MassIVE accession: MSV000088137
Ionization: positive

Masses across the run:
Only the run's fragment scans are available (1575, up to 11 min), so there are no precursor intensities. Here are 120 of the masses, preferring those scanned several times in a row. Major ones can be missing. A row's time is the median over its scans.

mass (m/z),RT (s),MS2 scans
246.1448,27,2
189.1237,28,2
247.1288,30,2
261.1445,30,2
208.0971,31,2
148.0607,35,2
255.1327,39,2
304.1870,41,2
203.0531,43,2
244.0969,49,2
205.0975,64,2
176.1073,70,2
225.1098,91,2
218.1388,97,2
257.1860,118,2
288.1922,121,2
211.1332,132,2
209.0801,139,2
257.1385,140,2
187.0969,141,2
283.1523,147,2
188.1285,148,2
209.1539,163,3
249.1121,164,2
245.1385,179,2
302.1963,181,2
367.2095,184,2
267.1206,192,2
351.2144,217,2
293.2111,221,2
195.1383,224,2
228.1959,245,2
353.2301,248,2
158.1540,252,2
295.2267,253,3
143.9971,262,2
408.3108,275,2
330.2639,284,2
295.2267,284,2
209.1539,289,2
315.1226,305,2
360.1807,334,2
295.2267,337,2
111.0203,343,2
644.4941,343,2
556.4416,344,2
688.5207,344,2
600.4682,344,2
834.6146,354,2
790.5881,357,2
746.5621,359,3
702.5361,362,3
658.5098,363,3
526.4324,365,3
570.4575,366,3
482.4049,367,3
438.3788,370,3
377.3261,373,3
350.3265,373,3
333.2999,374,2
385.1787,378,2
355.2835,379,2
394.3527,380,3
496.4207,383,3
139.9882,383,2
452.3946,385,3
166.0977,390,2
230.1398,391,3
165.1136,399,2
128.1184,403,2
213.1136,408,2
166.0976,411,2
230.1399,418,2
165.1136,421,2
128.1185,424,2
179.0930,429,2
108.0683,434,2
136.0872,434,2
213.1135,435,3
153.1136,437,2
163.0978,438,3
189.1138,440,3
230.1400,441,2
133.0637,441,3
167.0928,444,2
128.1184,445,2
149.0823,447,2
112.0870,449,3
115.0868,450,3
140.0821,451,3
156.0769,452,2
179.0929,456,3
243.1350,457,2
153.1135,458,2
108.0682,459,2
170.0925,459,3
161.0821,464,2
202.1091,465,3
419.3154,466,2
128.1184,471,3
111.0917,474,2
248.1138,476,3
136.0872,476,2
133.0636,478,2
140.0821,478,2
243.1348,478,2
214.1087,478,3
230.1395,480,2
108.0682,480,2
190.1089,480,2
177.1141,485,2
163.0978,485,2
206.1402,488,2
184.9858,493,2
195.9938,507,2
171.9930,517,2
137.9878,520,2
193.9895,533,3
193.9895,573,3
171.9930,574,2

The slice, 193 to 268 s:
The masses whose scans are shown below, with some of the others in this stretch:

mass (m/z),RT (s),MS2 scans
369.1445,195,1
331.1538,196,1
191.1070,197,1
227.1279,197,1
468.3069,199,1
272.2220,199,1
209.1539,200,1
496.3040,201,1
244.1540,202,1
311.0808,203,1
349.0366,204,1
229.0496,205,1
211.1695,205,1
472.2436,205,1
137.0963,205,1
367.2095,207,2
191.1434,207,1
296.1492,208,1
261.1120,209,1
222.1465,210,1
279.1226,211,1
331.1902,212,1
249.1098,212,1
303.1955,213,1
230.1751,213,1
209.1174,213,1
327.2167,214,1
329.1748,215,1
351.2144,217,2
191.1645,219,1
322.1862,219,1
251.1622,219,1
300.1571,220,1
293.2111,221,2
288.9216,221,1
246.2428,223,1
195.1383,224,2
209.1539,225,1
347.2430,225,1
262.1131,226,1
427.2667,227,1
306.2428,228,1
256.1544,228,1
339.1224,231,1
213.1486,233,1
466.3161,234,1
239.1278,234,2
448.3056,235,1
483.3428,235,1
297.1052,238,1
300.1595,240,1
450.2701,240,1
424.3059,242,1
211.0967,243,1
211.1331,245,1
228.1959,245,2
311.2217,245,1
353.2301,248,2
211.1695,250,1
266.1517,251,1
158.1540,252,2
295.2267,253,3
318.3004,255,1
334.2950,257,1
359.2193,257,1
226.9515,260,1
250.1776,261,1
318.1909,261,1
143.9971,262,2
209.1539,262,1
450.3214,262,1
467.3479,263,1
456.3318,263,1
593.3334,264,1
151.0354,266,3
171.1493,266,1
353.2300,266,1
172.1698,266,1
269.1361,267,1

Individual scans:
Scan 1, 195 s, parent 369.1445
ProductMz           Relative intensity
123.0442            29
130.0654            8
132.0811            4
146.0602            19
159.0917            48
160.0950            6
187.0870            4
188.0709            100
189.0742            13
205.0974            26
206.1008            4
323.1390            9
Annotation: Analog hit: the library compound | O=C(CCc1ccccc1)NC(Cc1c[nH]c2ccccc12)C(=O)O | [M+H]+ | delta +31.9898 | +O2. That gives C20H20N2O5 ([M+H]+). Reads as two more oxygens. The link is tentative.
Annotated peaks: 123.0442 C7H7O2+ | 130.0654 C9H8N+ | 132.0811 C9H10N+ | 146.0602 C9H8NO+ | 159.0917 C10H11N2+ | 187.0870 C11H11N2O+ | 188.0709 C11H10NO2+ | 205.0974 C11H13N2O2+ | 323.1390 C19H19N2O3+ (CH2O2 lost)

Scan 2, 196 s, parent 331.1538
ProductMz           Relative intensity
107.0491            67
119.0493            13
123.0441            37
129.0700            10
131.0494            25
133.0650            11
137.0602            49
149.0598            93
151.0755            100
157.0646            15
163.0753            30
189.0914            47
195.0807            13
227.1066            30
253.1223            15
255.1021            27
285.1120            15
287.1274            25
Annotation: The ion is C19H23O5+. Confidence 1.00.
Annotated peaks: 107.0491 C7H7O+ | 119.0493 C8H7O+ | 123.0441 C7H7O2+ | 129.0700 C10H9+ | 131.0494 C9H7O+ | 133.0650 C9H9O+ | 137.0602 C8H9O2+ | 149.0598 C9H9O2+ | 151.0755 C9H11O2+ | 157.0646 C11H9O+ | 163.0753 C10H11O2+ | 189.0914 C12H13O2+ | 195.0807 C14H11O+ | 227.1066 C15H15O2+ | 253.1223 C17H17O2+ (C2H6O3 lost) | 255.1021 C16H15O3+ (C3H8O2 lost) | 285.1120 C17H17O4+ (C2H6O lost) | 287.1274 C17H19O4+ (C2H4O lost)

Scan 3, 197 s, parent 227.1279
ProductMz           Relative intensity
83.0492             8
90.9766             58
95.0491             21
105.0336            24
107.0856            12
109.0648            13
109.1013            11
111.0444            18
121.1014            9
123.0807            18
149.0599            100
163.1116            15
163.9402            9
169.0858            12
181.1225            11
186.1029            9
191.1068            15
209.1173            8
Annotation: Likely formula C12H18O4 ([M+H]+, ion C12H19O4+). Confidence 0.93.
Annotated peaks: 83.0492 C5H7O+ | 95.0491 C6H7O+ | 105.0336 C7H5O+ | 107.0856 C8H11+ | 109.0648 C7H9O+ | 109.1013 C8H13+ | 111.0444 C6H7O2+ | 121.1014 C9H13+ | 123.0807 C8H11O+ | 149.0599 C9H9O2+ | 163.1116 C11H15O+ (CH2O2 + H2O lost) | 169.0858 C9H13O3+ (C3H6O lost) | 181.1225 C11H17O2+ (CH2O2 lost) | 191.1068 C12H15O2+ (2 H2O lost) | 209.1173 C12H17O3+ (H2O lost)
Structure candidates for C12H18O4 [M+H]+, most likely first: Senkyunolide N, CCCCC1OC(=O)C2=C1CCC(O)C2O 14% | other 86%

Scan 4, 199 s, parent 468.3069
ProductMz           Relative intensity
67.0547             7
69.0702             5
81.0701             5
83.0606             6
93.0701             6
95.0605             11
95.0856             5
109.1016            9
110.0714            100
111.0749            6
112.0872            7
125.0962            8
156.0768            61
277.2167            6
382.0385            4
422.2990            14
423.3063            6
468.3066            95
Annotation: Likely formula C24H41N3O6 ([M+H]+, ion C24H42N3O6+). Confidence 0.93.
Annotated peaks: 67.0547 C5H7+ | 69.0702 C5H9+ | 81.0701 C6H9+ | 83.0606 C4H7N2+ | 93.0701 C7H9+ | 95.0605 C5H7N2+ | 95.0856 C7H11+ | 109.1016 C8H13+ | 110.0714 C5H8N3+ | 112.0872 C5H10N3+ | 125.0962 C8H13O+ | 156.0768 C6H10N3O2+ | 277.2167 C18H29O2+ | 468.3066 C24H42N3O6+ precursor

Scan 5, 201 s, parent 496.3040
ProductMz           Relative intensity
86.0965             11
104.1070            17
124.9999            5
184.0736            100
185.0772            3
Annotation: [M+H]+ of PC 15:0, C23H46NO8P. Confidence 0.93.
Annotated peaks: 86.0965 C5H12N+ | 104.1070 C5H14NO+ | 124.9999 C2H6O4P+ | 184.0736 C5H15NO4P+

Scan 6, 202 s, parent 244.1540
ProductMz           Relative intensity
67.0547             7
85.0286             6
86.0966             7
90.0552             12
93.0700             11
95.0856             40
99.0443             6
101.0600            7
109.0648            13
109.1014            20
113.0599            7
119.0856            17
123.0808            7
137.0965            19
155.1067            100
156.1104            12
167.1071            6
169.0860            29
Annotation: Comes out with scan 3, and the two masses fit one molecule, C12H18O4, as [M+H]+ there and [M+NH4]+ here. That would make the ion C12H22NO4+.
Annotated peaks: 67.0547 C5H7+ | 85.0286 C4H5O2+ | 93.0700 C7H9+ | 95.0856 C7H11+ | 99.0443 C5H7O2+ | 101.0600 C5H9O2+ | 109.0648 C7H9O+ | 109.1014 C8H13+ | 113.0599 C6H9O2+ | 119.0856 C9H11+ | 123.0808 C8H11O+ | 137.0965 C9H13O+ | 155.1067 C9H15O2+ (C3H7NO2 lost) | 167.1071 C10H15O2+ (C2H7NO2 lost) | 169.0860 C9H13O3+ (C3H9NO lost)

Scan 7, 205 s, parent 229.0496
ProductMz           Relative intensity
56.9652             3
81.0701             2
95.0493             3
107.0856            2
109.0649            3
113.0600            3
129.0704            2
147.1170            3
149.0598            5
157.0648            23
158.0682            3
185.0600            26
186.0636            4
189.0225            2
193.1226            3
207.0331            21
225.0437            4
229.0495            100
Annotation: The ion is C13H9O4+. Confidence 0.97.
Annotated peaks: 129.0704 C10H9+ (C3O4 lost) | 157.0648 C11H9O+ (C2O3 lost) | 185.0600 C12H9O2+ (CO2 lost) | 229.0495 C13H9O4+ precursor
Structure candidates for C13H8O4 [M+H]+, most likely first: Urolithin, O=c1oc2cc(O)ccc2c2ccc(O)cc12 26% | other 74%

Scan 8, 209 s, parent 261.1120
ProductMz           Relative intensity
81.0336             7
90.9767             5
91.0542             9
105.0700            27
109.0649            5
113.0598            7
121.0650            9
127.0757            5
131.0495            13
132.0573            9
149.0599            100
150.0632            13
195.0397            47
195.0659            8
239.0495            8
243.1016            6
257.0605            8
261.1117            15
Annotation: The ion is C15H17O4+. Confidence 1.00.
Annotated peaks: 81.0336 C5H5O+ | 91.0542 C7H7+ | 105.0700 C8H9+ | 109.0649 C7H9O+ | 113.0598 C6H9O2+ | 121.0650 C8H9O+ | 127.0757 C7H11O2+ | 131.0495 C9H7O+ | 149.0599 C9H9O2+ | 195.0659 C10H11O4+ (C5H6 lost) | 243.1016 C15H15O3+ (H2O lost) | 261.1117 C15H17O4+ precursor

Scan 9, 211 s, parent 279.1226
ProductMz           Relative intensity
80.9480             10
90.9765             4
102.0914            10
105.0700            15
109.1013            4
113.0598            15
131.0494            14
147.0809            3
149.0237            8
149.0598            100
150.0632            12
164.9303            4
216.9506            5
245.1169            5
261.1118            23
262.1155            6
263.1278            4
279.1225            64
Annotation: The ion is C15H19O5+. Confidence 1.00.
Annotated peaks: 105.0700 C8H9+ | 113.0598 C6H9O2+ | 131.0494 C9H7O+ | 149.0237 C8H5O3+ | 149.0598 C9H9O2+ | 261.1118 C15H17O4+ (H2O lost) | 279.1225 C15H19O5+ precursor

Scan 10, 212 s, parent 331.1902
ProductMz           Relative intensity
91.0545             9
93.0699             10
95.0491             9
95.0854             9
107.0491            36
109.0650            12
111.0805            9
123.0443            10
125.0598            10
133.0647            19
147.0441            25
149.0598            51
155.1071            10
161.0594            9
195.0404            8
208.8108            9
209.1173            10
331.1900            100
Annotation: The ion is C20H27O4+. Confidence 0.98.
Annotated peaks: 91.0545 C7H7+ | 93.0699 C7H9+ | 95.0491 C6H7O+ | 95.0854 C7H11+ | 107.0491 C7H7O+ | 109.0650 C7H9O+ | 111.0805 C7H11O+ | 123.0443 C7H7O2+ | 125.0598 C7H9O2+ | 133.0647 C9H9O+ | 147.0441 C9H7O2+ | 149.0598 C9H9O2+ | 155.1071 C9H15O2+ | 161.0594 C10H9O2+ | 209.1173 C12H17O3+ | 331.1900 C20H27O4+ precursor

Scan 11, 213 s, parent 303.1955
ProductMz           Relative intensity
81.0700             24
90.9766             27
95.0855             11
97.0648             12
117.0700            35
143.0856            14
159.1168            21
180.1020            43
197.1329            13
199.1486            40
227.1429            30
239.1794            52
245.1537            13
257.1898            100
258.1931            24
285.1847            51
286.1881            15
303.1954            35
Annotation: The ion is C19H27O3+. Confidence 1.00.
Annotated peaks: 81.0700 C6H9+ | 95.0855 C7H11+ | 97.0648 C6H9O+ | 117.0700 C9H9+ | 143.0856 C11H11+ | 159.1168 C12H15+ | 197.1329 C15H17+ | 199.1486 C15H19+ | 227.1429 C16H19O+ (C3H8O2 lost) | 239.1794 C18H23+ (CH2O2 + H2O lost) | 245.1537 C16H21O2+ (C3H6O lost) | 257.1898 C18H25O+ (CH2O2 lost) | 285.1847 C19H25O2+ (H2O lost) | 303.1954 C19H27O3+ precursor

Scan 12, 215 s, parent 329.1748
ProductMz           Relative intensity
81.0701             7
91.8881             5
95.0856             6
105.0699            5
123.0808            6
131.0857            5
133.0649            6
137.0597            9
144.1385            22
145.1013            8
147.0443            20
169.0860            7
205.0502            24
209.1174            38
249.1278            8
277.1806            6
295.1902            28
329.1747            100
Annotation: The ion is C20H25O4+. Confidence 1.00.
Annotated peaks: 81.0701 C6H9+ | 95.0856 C7H11+ | 105.0699 C8H9+ | 123.0808 C8H11O+ | 131.0857 C10H11+ | 133.0649 C9H9O+ | 137.0597 C8H9O2+ | 145.1013 C11H13+ | 147.0443 C9H7O2+ | 169.0860 C9H13O3+ | 205.0502 C11H9O4+ | 209.1174 C12H17O3+ | 249.1278 C18H17O+ | 329.1747 C20H25O4+ precursor
Structure candidates for C20H24O4 [M+H]+, most likely first: Crocetin, CC(C=CC=C(C)C(=O)O)=CC=CC=C(C)C=CC=C(C)C(=O)O 41% | other 59%

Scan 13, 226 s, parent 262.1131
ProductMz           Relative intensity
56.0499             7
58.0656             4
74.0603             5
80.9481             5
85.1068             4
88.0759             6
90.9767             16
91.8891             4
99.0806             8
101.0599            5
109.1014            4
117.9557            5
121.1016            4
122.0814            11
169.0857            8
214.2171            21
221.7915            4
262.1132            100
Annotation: Small ions: 122.0814 C4H12NO3+, 121.1016 C9H13+, 58.0656 C3H8N+, 56.0499 C3H6N+. No confident formula. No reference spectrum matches.

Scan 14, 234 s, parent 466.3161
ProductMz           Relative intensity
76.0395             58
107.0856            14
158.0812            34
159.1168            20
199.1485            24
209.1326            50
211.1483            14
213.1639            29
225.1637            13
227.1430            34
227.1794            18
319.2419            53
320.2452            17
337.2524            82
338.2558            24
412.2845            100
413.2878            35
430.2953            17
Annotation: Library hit: glycocholic acid; C26H43NO6; [M+H]+; CC(CCC(=O)NCC(=O)O)C1CCC2C3C(O)CC4CC(O)CCC4(C)C3CC(O)C12C. No standard was run, so an isomer is possible.
Annotated peaks: 76.0395 C2H6NO2+ | 107.0856 C8H11+ | 158.0812 C7H12NO3+ | 159.1168 C12H15+ | 199.1485 C15H19+ | 209.1326 C16H17+ | 211.1483 C16H19+ | 213.1639 C16H21+ | 225.1637 C17H21+ | 227.1430 C16H19O+ | 227.1794 C17H23+ | 319.2419 C24H31+ | 337.2524 C24H33O+ | 412.2845 C26H38NO3+ (3 H2O lost) | 430.2953 C26H40NO4+ (2 H2O lost)

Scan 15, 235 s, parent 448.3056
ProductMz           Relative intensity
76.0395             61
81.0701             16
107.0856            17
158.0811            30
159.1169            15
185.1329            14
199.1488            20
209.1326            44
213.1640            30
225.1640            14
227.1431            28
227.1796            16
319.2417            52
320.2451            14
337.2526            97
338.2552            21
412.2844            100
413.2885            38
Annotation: Appears at about the same time as scan 14, and together they fit one molecule, C26H43NO6, as [M+H]+ there and [M+H-H2O]+ here. So this ion is probably C26H42NO5+.
Annotated peaks: 76.0395 C2H6NO2+ | 81.0701 C6H9+ | 107.0856 C8H11+ | 158.0811 C7H12NO3+ | 159.1169 C12H15+ | 185.1329 C14H17+ | 199.1488 C15H19+ | 209.1326 C16H17+ | 213.1640 C16H21+ | 225.1640 C17H21+ | 227.1431 C16H19O+ | 227.1796 C17H23+ | 319.2417 C24H31+ | 337.2526 C24H33O+ | 412.2844 C26H38NO3+ (2 H2O lost)

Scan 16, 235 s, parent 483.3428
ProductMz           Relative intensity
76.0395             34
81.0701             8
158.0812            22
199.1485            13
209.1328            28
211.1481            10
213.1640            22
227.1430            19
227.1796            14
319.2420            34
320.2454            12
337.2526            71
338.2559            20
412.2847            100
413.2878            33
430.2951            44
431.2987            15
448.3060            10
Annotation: Elutes with scan 14, and the two masses fit one molecule, C26H43NO6, as [M+H]+ there and [M+NH4]+ here. Level 3: C26H43NO6 | [M+NH4]+ | glycocholic acid or isomer | CC(CCC(=O)NCC(=O)O)C1CCC2C3C(O)CC4CC(O)CCC4(C)C3CC(O)C12C.
Annotated peaks: 76.0395 C2H6NO2+ | 81.0701 C6H9+ | 158.0812 C7H12NO3+ | 199.1485 C15H19+ | 209.1328 C16H17+ | 211.1481 C16H19+ | 213.1640 C16H21+ | 227.1430 C16H19O+ | 227.1796 C17H23+ | 319.2420 C24H31+ | 337.2526 C24H33O+ | 412.2847 C26H38NO3+ | 430.2951 C26H40NO4+ (2 H2O + NH3 lost)

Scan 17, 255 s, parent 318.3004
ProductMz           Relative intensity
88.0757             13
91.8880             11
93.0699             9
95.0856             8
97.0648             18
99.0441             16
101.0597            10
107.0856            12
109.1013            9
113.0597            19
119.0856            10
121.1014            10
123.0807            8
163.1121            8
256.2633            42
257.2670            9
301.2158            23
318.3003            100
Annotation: Best ion formula, uncertain: C18H40NO3+. Confidence 0.89.
Annotated peaks: 88.0757 C4H10NO+ | 93.0699 C7H9+ | 95.0856 C7H11+ | 97.0648 C6H9O+ | 99.0441 C5H7O2+ | 101.0597 C5H9O2+ | 107.0856 C8H11+ | 109.1013 C8H13+ | 113.0597 C6H9O2+ | 119.0856 C9H11+ | 121.1014 C9H13+ | 123.0807 C8H11O+ | 256.2633 C16H34NO+ (C2H6O2 lost) | 318.3003 C18H40NO3+ precursor

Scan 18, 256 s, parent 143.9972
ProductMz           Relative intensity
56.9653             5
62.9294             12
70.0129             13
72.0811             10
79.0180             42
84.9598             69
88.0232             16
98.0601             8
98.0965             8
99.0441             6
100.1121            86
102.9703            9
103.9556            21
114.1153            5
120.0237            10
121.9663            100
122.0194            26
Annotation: Small ions: 79.0180 C5H3O+. No confident formula. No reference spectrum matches.

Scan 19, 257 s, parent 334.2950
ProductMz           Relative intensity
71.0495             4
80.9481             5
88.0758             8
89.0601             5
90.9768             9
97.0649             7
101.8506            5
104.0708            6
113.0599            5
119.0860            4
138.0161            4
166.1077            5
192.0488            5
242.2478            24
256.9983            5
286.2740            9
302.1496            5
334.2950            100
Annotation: Best ion formula, uncertain: C18H40NO4+. Confidence 0.57.
Annotated peaks: 71.0495 C4H7O+ | 88.0758 C4H10NO+ | 97.0649 C6H9O+ | 104.0708 C4H10NO2+ | 113.0599 C6H9O2+ | 119.0860 C9H11+ | 166.1077 C6H16NO4+ | 242.2478 C15H32NO+ (C3H8O3 lost) | 286.2740 C17H36NO2+ (CH4O2 lost) | 334.2950 C18H40NO4+ precursor

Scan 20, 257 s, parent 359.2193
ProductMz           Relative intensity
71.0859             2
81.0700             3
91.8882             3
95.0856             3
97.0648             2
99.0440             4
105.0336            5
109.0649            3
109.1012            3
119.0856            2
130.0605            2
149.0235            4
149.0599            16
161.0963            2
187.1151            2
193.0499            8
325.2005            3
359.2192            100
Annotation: Best ion formula, uncertain: C20H32NaO4+. This scan alone may not settle the call. Confidence 0.79.
Annotated peaks: 71.0859 C5H11+ | 81.0700 C6H9+ | 95.0856 C7H11+ | 97.0648 C6H9O+ | 99.0440 C5H7O2+ | 105.0336 C7H5O+ | 109.0649 C7H9O+ | 109.1012 C8H13+ | 119.0856 C9H11+ | 149.0235 C8H5O3+ | 149.0599 C9H9O2+ | 161.0963 C11H13O+ | 359.2192 C20H32NaO4+ precursor

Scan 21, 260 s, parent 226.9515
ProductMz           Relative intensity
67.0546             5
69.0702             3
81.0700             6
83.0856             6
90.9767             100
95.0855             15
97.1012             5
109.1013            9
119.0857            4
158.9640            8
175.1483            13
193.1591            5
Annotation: Likely salt cluster ion. Confidence 0.95.

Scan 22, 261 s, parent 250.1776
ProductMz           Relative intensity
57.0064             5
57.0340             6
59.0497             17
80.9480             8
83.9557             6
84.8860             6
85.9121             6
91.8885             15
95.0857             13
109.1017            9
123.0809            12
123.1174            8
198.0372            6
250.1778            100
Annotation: Best ion formula, uncertain: C13H25NNaO2+. Another ion of the same compound would help confirm this. Confidence 0.85.
Annotated peaks: 57.0340 C3H5O+ | 59.0497 C3H7O+ | 95.0857 C7H11+ | 109.1017 C8H13+ | 123.0809 C8H11O+ | 123.1174 C9H15+ | 250.1778 C13H25NNaO2+ precursor

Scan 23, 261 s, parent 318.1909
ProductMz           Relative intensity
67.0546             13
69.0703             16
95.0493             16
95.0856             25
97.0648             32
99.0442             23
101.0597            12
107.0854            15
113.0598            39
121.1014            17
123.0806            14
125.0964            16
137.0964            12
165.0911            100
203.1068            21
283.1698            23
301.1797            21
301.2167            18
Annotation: Best ion formula, uncertain: C15H28NO6+. This scan alone may not settle the call. Confidence 0.81.
Annotated peaks: 67.0546 C5H7+ | 69.0703 C5H9+ | 95.0493 C6H7O+ | 95.0856 C7H11+ | 97.0648 C6H9O+ | 99.0442 C5H7O2+ | 101.0597 C5H9O2+ | 107.0854 C8H11+ | 113.0598 C6H9O2+ | 121.1014 C9H13+ | 123.0806 C8H11O+ | 125.0964 C8H13O+ | 137.0964 C9H13O+ | 165.0911 C10H13O2+ | 203.1068 C13H15O2+

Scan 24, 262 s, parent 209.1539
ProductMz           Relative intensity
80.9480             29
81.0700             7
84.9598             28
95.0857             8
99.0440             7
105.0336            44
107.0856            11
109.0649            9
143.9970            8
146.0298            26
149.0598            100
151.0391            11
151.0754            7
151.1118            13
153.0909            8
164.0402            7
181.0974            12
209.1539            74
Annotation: Best ion formula, uncertain: C13H21O2+. Much of the strong signal is not assigned to this ion.

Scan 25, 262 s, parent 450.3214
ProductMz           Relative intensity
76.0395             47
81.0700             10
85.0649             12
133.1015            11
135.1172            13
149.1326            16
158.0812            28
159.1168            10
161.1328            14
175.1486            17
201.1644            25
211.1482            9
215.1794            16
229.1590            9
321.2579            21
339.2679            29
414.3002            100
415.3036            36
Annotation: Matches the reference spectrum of Glycoursodeoxycholic acid. Formula C26H43NO5, ion [M+H]+, structure CC(CCC(=O)NCC(=O)O)C1CCC2C3C(O)CC4CC(O)CCC4(C)C3CCC12C.
Annotated peaks: 76.0395 C2H6NO2+ | 81.0700 C6H9+ | 85.0649 C5H9O+ | 133.1015 C10H13+ | 135.1172 C10H15+ | 149.1326 C11H17+ | 158.0812 C7H12NO3+ | 159.1168 C12H15+ | 161.1328 C12H17+ | 175.1486 C13H19+ | 201.1644 C15H21+ | 211.1482 C16H19+ | 215.1794 C16H23+ | 229.1590 C16H21O+ | 321.2579 C24H33+ | 339.2679 C24H35O+ | 414.3002 C26H40NO3+ (2 H2O lost)

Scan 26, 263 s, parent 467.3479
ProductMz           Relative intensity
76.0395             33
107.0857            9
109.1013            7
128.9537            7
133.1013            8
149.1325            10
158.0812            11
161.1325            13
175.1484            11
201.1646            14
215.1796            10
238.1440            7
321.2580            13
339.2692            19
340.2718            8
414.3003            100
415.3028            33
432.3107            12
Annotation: Appears at about the same time as scan 25, and the two masses fit one molecule, C26H43NO5, as [M+H]+ there and [M+NH4]+ here. [M+NH4]+ of C26H43NO5; probably Glycoursodeoxycholic acid, CC(CCC(=O)NCC(=O)O)C1CCC2C3C(O)CC4CC(O)CCC4(C)C3CCC12C or a near isomer. Confidence 0.81.
Annotated peaks: 76.0395 C2H6NO2+ | 107.0857 C8H11+ | 109.1013 C8H13+ | 133.1013 C10H13+ | 149.1325 C11H17+ | 158.0812 C7H12NO3+ | 161.1325 C12H17+ | 175.1484 C13H19+ | 201.1646 C15H21+ | 215.1796 C16H23+ | 238.1440 C13H20NO3+ | 321.2580 C24H33+ | 339.2692 C24H35O+ | 414.3003 C26H40NO3+ (2 H2O + NH3 lost) | 432.3107 C26H42NO4+ (H2O + NH3 lost)

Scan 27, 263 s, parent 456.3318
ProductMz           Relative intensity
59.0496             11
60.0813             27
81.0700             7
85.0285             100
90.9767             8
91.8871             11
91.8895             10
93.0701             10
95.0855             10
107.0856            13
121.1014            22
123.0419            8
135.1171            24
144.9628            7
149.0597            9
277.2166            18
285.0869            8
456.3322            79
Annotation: CAR 18:2;O2, C25H45NO6, [M+H]+; acylcarnitine by its class-specific fragments.
Annotated peaks: 59.0496 C3H7O+ | 60.0813 C3H10N+ | 81.0700 C6H9+ | 85.0285 C4H5O2+ | 93.0701 C7H9+ | 95.0855 C7H11+ | 107.0856 C8H11+ | 121.1014 C9H13+ | 135.1171 C10H15+ | 149.0597 C9H9O2+ | 277.2166 C18H29O2+ | 456.3322 C25H46NO6+ precursor

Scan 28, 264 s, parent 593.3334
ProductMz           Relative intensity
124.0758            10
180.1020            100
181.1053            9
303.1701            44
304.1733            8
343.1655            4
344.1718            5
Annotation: [M+H]+ of C33H44N4O6; best candidate, uncertain: Urobilinogen, CCC1=C(C)C(Cc2[nH]c(Cc3[nH]c(CC4NC(=O)C(C)=C4CC)c(C)c3CCC(=O)O)c(CCC(=O)O)c2C)NC1=O. Confidence 0.64.
Annotated peaks: 124.0758 C7H10NO+ | 180.1020 C10H14NO2+ | 303.1701 C17H23N2O3+ | 343.1655 C19H23N2O4+
Structure candidates for C33H44N4O6 [M+H]+, most likely first: Urobilinogen, CCC1=C(C)C(Cc2[nH]c(Cc3[nH]c(CC4NC(=O)C(C)=C4CC)c(C)c3CCC(=O)O)c(CCC(=O)O)c2C)NC1=O 64% | CCC1=C(C)C(Cc2[nH]c(Cc3[nH]c(CC4NC(=O)C(CC)=C4C)c(C)c3CCC(=O)O)c(CCC(=O)O)c2C)NC1=O 6% | other 30%

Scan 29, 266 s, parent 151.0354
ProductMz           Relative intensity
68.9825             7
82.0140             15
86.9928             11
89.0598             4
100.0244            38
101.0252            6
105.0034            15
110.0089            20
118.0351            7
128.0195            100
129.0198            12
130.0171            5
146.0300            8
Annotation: Probably not a sample metabolite as such: magnesium adduct ion, MgC5H7N2O2+. Confidence 0.79.

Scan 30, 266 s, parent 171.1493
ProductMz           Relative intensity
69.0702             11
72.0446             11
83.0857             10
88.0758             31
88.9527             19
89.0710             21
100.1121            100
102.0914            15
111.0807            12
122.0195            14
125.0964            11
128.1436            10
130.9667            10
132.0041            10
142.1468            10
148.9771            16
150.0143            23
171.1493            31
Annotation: Likely formula C9H18N2O ([M+H]+, ion C9H19N2O+). Confidence 0.83.
Annotated peaks: 69.0702 C5H9+ | 72.0446 C3H6NO+ (C6H13N lost) | 83.0857 C6H11+ (C3H8N2O lost) | 88.0758 C4H10NO+ (C5H9N lost) | 89.0710 C3H9N2O+ (C6H10 lost) | 100.1121 C6H14N+ (C3H5NO lost) | 102.0914 C5H12NO+ (C4H7N lost) | 111.0807 C7H11O+ (C2H8N2 lost) | 125.0964 C8H13O+ (CH6N2 lost) | 128.1436 C8H18N+ (HNCO lost) | 171.1493 C9H19N2O+ precursor

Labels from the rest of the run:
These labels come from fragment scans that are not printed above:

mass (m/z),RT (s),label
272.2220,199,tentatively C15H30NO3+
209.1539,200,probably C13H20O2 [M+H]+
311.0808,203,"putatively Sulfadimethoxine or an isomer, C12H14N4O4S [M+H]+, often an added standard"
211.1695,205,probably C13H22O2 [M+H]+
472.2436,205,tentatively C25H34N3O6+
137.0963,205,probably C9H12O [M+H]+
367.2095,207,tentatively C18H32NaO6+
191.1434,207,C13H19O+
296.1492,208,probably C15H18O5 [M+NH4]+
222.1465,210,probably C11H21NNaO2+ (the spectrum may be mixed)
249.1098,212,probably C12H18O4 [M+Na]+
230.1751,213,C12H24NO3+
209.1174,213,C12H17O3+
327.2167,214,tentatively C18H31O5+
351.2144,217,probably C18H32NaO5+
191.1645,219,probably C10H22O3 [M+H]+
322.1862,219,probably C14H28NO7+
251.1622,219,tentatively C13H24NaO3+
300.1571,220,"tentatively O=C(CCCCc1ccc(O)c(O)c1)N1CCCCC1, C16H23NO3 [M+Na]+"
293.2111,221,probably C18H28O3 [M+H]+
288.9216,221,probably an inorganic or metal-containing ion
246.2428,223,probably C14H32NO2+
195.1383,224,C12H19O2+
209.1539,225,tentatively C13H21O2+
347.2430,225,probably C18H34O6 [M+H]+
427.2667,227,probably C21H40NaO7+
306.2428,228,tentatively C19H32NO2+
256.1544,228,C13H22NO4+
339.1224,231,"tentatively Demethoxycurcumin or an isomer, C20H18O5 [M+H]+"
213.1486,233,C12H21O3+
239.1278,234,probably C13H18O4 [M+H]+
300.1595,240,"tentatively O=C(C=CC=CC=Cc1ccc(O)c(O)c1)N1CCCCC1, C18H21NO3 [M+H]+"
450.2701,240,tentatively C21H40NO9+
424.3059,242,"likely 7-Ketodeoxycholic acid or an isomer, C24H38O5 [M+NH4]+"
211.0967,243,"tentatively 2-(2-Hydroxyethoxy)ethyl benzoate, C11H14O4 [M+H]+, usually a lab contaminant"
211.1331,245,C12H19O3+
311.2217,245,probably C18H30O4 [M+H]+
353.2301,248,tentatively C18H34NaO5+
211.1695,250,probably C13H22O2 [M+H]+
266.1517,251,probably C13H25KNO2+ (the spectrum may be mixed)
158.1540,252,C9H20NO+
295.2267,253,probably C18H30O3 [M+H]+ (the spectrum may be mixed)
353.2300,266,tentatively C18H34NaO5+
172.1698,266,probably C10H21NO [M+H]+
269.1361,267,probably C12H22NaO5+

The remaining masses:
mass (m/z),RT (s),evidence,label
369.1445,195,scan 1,probably C20H20N2O5 [M+H]+
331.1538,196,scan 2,C19H23O5+
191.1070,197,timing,probably [M+H-2H2O]+ of the molecule that gives 227.1279 (C12H18O4)
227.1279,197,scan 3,probably C12H18O4 [M+H]+
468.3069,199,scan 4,probably C24H41N3O6 [M+H]+
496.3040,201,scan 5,"PC 15:0, C23H46NO8P [M+H]+"
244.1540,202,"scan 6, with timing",probably [M+NH4]+ of the molecule that gives 227.1279 (C12H18O4)
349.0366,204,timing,"probably [M+K]+ of the molecule that gives 311.0808 (putatively Sulfadimethoxine or an isomer), often an added standard"
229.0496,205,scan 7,C13H9O4+
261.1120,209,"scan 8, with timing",probably [M+H-H2O]+ of the molecule that gives 296.1492 (C15H18O5)
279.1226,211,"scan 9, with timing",probably [M+H]+ of the molecule that gives 296.1492 (C15H18O5)
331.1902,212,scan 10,C20H27O4+
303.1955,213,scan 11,C19H27O3+
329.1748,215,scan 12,C20H25O4+
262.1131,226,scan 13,unknown
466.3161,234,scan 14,"putatively glycocholic acid, C26H43NO6 [M+H]+"
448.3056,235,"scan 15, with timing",probably [M+H-H2O]+ of the molecule that gives 466.3161 (putatively glycocholic acid)
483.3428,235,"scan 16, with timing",probably [M+NH4]+ of the molecule that gives 466.3161 (putatively glycocholic acid)
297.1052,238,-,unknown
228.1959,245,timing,probably [M+NH4]+ of the molecule that gives 211.1695 (C13H22O2)
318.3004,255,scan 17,tentatively C18H40NO3+
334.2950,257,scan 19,tentatively C18H40NO4+
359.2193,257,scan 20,tentatively C20H32NaO4+
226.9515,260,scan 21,probably a salt cluster ion
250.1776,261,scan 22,tentatively C13H25NNaO2+
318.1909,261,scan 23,tentatively C15H28NO6+
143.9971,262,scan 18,unknown
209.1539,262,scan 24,tentatively C13H21O2+ (the spectrum may be mixed)
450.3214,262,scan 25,"putatively Glycoursodeoxycholic acid, C26H43NO5 [M+H]+"
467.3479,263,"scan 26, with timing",probably [M+NH4]+ of the molecule that gives 450.3214 (putatively Glycoursodeoxycholic acid)
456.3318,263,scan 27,"CAR 18:2;O2, C25H45NO6 [M+H]+"
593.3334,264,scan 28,"tentatively Urobilinogen, C33H44N4O6 [M+H]+"
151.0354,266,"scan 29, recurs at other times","probably a magnesium adduct ion (perhaps background, or a peak's tail)"
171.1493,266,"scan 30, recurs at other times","probably C9H18N2O [M+H]+ (perhaps background, or a peak's tail)"

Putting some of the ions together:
- At 197 s, 3 masses probably come from one molecule, C12H18O4: 227.1279 [M+H]+, 244.1540 [M+NH4]+ and 191.1070 [M+H-2H2O]+.
- At 203 s, 2 masses probably come from one molecule, putatively Sulfadimethoxine or an isomer (C12H14N4O4S), often an added standard: 311.0808 [M+H]+ and 349.0366 [M+K]+.
- At 208 s, 3 masses probably come from one molecule, C15H18O5: 296.1492 [M+NH4]+, 279.1226 [M+H]+ and 261.1120 [M+H-H2O]+.
- At 234 s, 3 masses probably come from one molecule, putatively glycocholic acid (C26H43NO6): 466.3161 [M+H]+, 483.3428 [M+NH4]+ and 448.3056 [M+H-H2O]+.
- At 250 s, 2 masses probably come from one molecule, C13H22O2: 211.1695 [M+H]+ and 228.1959 [M+NH4]+.
- At 262 s, 2 masses probably come from one molecule, putatively Glycoursodeoxycholic acid (C26H43NO5): 450.3214 [M+H]+ and 467.3479 [M+NH4]+.